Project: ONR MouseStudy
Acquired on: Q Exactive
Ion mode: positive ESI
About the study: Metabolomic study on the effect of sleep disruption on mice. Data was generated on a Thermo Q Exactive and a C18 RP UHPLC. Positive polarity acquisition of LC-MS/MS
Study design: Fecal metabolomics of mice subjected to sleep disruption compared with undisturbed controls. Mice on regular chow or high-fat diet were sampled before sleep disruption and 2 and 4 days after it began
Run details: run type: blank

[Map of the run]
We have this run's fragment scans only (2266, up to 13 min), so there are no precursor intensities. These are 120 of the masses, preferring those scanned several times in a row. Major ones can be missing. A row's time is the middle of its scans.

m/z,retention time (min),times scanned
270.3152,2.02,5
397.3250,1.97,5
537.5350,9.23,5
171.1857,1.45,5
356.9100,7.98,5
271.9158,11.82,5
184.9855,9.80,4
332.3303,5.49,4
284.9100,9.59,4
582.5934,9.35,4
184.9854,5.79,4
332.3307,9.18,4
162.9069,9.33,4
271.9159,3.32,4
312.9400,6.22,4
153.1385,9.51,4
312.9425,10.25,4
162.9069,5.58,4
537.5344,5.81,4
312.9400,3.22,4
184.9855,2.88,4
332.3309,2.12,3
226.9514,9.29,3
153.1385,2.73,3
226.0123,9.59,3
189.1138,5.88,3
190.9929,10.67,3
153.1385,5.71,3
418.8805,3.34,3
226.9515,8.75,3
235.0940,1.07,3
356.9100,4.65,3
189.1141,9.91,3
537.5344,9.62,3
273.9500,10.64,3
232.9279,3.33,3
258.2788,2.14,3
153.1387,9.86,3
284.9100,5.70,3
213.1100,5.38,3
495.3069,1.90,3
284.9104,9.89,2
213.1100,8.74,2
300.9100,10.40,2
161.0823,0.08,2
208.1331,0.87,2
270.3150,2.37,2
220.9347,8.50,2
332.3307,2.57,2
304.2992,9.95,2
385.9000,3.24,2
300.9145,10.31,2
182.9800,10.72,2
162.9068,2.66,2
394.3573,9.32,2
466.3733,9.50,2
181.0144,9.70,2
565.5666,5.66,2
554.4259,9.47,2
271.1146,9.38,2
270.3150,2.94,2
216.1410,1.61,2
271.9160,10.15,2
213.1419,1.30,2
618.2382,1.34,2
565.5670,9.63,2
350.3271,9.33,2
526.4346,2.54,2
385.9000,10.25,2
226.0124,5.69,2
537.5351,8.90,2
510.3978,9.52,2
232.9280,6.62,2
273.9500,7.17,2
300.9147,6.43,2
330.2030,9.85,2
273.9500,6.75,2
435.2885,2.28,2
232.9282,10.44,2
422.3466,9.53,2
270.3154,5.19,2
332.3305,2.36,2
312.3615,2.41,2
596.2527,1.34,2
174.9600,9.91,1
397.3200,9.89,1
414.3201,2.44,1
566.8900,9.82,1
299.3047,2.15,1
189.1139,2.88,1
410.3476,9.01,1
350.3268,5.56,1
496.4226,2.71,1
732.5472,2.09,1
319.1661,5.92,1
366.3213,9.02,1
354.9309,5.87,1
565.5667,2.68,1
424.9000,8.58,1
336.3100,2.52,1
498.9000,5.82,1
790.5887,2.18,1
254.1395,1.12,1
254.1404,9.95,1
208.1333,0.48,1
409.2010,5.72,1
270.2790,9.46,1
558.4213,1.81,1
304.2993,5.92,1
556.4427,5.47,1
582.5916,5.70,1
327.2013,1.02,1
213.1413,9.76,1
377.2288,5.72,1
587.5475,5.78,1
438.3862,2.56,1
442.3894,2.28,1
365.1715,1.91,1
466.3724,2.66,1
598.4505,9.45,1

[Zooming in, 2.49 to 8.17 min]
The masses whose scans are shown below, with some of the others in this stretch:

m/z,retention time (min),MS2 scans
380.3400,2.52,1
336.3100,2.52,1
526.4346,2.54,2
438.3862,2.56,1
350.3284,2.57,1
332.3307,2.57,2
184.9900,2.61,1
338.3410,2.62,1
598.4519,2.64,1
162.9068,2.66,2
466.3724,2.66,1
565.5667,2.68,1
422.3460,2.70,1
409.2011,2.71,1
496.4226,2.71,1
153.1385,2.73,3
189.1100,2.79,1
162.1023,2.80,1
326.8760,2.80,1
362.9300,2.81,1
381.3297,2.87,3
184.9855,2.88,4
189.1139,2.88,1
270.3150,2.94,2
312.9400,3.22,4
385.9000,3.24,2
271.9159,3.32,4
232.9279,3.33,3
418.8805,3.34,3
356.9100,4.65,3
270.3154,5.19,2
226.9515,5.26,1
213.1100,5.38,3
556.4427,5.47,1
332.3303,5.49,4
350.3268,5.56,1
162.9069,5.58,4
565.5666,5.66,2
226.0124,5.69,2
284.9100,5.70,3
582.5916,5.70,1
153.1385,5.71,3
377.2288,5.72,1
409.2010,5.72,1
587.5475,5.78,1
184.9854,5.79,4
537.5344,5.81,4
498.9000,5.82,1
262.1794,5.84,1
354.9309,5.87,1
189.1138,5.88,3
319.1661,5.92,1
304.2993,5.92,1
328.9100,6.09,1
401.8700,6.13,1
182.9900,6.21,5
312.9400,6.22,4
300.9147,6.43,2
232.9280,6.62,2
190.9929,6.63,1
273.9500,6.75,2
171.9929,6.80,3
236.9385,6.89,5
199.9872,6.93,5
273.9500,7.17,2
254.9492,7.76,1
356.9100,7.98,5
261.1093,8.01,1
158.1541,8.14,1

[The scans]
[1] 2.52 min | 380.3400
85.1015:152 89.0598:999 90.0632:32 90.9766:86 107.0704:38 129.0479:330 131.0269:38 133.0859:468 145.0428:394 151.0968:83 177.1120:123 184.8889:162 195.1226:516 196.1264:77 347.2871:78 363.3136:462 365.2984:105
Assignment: Precursor loses NH3 to 363.3136.

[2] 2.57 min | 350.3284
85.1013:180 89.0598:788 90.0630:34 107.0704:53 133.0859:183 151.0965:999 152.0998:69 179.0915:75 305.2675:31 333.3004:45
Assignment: No annotation.

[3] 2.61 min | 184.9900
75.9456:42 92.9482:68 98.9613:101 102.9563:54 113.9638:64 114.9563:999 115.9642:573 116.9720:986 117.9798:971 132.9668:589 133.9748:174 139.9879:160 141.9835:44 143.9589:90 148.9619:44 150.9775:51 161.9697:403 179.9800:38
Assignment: Likely inorganic or metal-containing ion.

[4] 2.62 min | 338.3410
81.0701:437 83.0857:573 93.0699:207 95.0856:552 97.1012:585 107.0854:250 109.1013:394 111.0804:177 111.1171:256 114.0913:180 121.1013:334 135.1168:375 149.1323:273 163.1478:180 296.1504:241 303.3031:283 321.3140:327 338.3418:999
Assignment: Likely formula C22H43NO ([M+H]+, ion C22H44NO+). Class: Fatty Acyls.
Peak formulas, by exact mass: 338.3418 C22H44NO+ precursor; 321.3140 C22H41O+; 303.3031 C22H39+; 163.1478 C12H19+; 149.1323 C11H17+; 135.1168 C10H15+; 121.1013 C9H13+; 114.0913 C6H12NO+; 111.1171 C8H15+; 111.0804 C7H11O+; 109.1013 C8H13+; 107.0854 C8H11+; 97.1012 C7H13+; 95.0856 C7H11+; 93.0699 C7H9+; 83.0857 C6H11+; 81.0701 C6H9+

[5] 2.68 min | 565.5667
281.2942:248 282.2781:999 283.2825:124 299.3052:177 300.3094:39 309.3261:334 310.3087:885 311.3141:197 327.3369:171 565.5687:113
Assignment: [M+H]+ of C36H72N2O2; a weak lead is N-[2-(hexadecanoylamino)ethyl]octadecanamide, CCCCCCCCCCCCCCCCCC(=O)NCCNC(=O)CCCCCCCCCCCCCCC or something close to it. Class: Fatty Acyls.
Chance of each structure for C36H72N2O2 [M+H]+: N-[2-(hexadecanoylamino)ethyl]octadecanamide, CCCCCCCCCCCCCCCCCC(=O)NCCNC(=O)CCCCCCCCCCCCCCC 0.43; not listed 0.57
Peak formulas, by exact mass: 565.5687 C36H73N2O2+ precursor; 327.3369 C20H43N2O+; 310.3087 C20H40NO+; 309.3261 C20H41N2+; 299.3052 C18H39N2O+; 282.2781 C18H36NO+; 281.2942 C18H37N2+

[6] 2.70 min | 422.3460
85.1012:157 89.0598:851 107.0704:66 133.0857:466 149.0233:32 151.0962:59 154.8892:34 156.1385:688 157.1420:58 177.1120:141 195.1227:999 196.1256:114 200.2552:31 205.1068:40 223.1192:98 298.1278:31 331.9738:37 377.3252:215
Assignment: Ion formula probably C22H48NO6+. Class: Carboxylic acids and derivatives.
Peak formulas, by exact mass: 377.3252 C21H45O5+; 223.1192 C9H19O6+; 205.1068 C9H17O5+; 195.1227 C8H19O5+; 156.1385 C9H18NO+; 151.0962 C6H15O4+; 107.0704 C4H11O3+; 85.1012 C6H13+

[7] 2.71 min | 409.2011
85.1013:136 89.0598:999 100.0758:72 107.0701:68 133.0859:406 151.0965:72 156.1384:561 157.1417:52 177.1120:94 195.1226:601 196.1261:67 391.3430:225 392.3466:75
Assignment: Not annotated.

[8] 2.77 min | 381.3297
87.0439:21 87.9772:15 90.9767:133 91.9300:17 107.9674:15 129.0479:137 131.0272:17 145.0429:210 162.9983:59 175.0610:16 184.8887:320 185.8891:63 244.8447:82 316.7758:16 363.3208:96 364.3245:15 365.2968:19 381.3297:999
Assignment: Precursor loses H2O to 363.3208.

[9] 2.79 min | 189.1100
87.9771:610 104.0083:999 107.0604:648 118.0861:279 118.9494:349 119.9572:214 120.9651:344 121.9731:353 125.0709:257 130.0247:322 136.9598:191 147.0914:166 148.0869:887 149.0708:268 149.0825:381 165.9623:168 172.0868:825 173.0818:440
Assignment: Unassigned.

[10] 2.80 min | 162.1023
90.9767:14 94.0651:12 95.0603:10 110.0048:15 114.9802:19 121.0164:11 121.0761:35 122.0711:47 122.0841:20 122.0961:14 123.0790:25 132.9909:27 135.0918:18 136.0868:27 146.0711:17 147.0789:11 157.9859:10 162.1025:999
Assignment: Ion formula probably C9H12N3+.
Peak formulas, by exact mass: 162.1025 C9H12N3+ precursor; 147.0789 C8H9N3+•; 146.0711 C8H8N3+; 136.0868 C7H10N3+; 135.0918 C8H11N2+; 123.0790 C6H9N3+•; 122.0961 C8H12N+; 122.0841 C7H10N2+•; 122.0711 C6H8N3+; 121.0761 C7H9N2+; 95.0603 C5H7N2+; 94.0651 C6H8N+

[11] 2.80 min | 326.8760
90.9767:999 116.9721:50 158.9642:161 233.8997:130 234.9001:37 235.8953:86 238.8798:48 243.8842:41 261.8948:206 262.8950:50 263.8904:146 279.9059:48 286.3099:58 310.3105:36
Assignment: Likely inorganic or metal-containing ion.

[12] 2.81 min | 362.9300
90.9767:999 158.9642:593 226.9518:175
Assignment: Likely salt cluster ion.

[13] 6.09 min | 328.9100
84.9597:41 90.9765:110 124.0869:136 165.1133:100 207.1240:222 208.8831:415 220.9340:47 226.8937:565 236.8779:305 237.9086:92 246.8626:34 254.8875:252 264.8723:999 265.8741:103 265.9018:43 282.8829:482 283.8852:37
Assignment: Likely inorganic or metal-containing ion.

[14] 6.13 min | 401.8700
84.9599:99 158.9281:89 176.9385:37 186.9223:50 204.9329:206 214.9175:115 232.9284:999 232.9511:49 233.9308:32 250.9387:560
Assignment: Likely inorganic or metal-containing ion.

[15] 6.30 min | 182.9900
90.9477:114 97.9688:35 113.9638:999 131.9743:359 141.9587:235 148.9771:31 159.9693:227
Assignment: Likely inorganic or metal-containing ion.

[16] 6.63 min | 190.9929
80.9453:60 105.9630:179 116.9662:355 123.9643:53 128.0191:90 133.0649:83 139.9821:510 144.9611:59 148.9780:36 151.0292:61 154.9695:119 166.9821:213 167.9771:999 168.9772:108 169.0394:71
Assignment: Likely inorganic or metal-containing ion.

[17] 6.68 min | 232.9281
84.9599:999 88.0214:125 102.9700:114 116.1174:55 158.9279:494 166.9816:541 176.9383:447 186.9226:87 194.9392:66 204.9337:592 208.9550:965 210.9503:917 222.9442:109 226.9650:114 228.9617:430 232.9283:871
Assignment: Likely inorganic or metal-containing ion.

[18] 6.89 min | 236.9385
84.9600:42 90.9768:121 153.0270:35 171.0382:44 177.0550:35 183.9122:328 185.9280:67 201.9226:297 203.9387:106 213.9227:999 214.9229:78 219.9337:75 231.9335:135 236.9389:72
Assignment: Likely inorganic or metal-containing ion.

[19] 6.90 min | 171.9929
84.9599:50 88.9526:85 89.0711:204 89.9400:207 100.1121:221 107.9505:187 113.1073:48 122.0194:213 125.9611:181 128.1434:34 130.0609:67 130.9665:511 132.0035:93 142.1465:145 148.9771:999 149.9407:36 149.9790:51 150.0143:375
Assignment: Likely inorganic or metal-containing ion. A better scan would help confirm this.

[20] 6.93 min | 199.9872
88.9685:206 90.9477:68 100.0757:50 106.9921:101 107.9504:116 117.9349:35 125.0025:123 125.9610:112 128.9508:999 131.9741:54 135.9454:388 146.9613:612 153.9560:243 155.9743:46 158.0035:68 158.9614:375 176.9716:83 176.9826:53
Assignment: Likely inorganic or metal-containing ion.

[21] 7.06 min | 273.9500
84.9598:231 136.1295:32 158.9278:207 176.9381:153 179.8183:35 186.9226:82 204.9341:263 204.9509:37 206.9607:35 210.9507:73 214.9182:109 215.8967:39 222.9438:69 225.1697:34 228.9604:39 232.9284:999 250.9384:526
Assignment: Likely inorganic or metal-containing ion.

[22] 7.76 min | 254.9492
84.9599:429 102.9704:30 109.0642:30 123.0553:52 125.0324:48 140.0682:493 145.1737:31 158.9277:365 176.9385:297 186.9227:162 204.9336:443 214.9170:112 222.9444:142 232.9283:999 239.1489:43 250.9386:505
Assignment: Likely inorganic or metal-containing ion.

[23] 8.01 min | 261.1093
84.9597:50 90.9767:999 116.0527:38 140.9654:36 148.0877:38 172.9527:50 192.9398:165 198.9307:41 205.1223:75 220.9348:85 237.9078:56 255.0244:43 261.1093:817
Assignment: Likely inorganic or metal-containing ion.

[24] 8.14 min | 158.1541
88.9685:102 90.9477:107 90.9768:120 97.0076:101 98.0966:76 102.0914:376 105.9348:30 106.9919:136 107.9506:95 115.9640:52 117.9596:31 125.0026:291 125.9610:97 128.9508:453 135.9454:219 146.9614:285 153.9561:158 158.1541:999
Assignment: Ion formula probably C9H20NO+. Much of the strong signal is not assigned to this ion.

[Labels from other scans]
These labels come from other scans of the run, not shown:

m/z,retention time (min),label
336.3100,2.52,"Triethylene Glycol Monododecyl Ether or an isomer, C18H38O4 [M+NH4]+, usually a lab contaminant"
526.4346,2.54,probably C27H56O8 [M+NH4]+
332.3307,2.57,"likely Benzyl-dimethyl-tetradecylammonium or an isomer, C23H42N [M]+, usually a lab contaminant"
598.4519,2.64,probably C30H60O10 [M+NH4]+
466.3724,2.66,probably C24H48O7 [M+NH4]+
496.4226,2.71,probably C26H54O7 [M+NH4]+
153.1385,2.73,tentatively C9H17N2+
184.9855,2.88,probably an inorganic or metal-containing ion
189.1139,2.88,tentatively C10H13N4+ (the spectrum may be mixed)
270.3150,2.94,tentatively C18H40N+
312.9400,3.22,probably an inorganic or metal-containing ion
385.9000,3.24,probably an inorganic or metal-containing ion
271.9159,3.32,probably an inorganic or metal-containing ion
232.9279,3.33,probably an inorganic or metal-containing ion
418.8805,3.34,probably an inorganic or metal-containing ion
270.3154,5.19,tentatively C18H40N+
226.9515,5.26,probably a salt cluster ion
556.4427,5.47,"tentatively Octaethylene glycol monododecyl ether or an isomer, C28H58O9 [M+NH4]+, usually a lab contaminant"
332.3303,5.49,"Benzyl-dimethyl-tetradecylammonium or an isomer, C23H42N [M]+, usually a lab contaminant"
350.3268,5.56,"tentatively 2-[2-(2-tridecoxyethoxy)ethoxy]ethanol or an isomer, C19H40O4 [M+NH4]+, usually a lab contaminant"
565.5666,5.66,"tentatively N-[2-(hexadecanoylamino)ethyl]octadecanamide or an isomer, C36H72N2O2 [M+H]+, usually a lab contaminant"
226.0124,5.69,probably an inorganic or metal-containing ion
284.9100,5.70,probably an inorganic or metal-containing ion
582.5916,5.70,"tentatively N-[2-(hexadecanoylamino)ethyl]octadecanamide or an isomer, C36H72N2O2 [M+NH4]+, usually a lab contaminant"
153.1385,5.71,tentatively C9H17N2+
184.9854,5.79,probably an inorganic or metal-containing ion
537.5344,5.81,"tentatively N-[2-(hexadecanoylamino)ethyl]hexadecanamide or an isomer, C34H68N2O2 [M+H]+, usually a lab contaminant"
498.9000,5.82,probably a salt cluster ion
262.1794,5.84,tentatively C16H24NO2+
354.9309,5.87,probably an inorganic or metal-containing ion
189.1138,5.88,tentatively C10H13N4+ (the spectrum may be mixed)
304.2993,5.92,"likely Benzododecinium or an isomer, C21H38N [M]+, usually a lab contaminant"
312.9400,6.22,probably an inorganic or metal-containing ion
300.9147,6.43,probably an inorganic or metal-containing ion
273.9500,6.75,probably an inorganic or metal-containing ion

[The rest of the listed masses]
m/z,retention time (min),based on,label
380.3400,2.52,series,"likely an ethoxylated polymer, one of a series 44.026 Da apart in neutral mass"
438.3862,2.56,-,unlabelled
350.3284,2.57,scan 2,unlabelled
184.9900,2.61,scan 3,probably an inorganic or metal-containing ion
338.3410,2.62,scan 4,probably C22H43NO [M+H]+
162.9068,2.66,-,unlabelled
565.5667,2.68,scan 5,"tentatively N-[2-(hexadecanoylamino)ethyl]octadecanamide or an isomer, C36H72N2O2 [M+H]+, usually a lab contaminant"
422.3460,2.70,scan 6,tentatively C22H48NO6+
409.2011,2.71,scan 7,unlabelled
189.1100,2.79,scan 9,unlabelled
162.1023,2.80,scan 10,tentatively C9H12N3+
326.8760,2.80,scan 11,probably an inorganic or metal-containing ion
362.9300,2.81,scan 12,probably a salt cluster ion
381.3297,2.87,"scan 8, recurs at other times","unlabelled (perhaps background, or a peak's tail)"
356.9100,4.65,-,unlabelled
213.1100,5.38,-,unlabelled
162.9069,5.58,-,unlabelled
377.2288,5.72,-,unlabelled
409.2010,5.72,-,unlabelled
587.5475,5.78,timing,"probably [M+Na]+ of the molecule that gives 582.5916 (tentatively N-[2-(hexadecanoylamino)ethyl]octadecanamide or an isomer), usually a lab contaminant"
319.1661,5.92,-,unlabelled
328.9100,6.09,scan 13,probably an inorganic or metal-containing ion
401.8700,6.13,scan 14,probably an inorganic or metal-containing ion
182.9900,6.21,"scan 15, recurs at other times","probably an inorganic or metal-containing ion (perhaps background, or a peak's tail)"
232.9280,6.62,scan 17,probably an inorganic or metal-containing ion
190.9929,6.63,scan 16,probably an inorganic or metal-containing ion
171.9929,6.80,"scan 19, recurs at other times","probably an inorganic or metal-containing ion (perhaps background, or a peak's tail)"
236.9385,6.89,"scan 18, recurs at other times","probably an inorganic or metal-containing ion (perhaps background, or a peak's tail)"
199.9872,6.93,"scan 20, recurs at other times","probably an inorganic or metal-containing ion (perhaps background, or a peak's tail)"
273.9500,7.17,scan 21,probably an inorganic or metal-containing ion
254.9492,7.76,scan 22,probably an inorganic or metal-containing ion
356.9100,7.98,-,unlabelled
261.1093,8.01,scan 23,probably an inorganic or metal-containing ion
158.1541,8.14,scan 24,tentatively C9H20NO+ (the spectrum may be mixed)

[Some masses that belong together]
- At 5.70 min, 2 masses probably come from one molecule, tentatively N-[2-(hexadecanoylamino)ethyl]octadecanamide or an isomer (C36H72N2O2), usually a lab contaminant: 582.5916 [M+NH4]+ and 587.5475 [M+Na]+.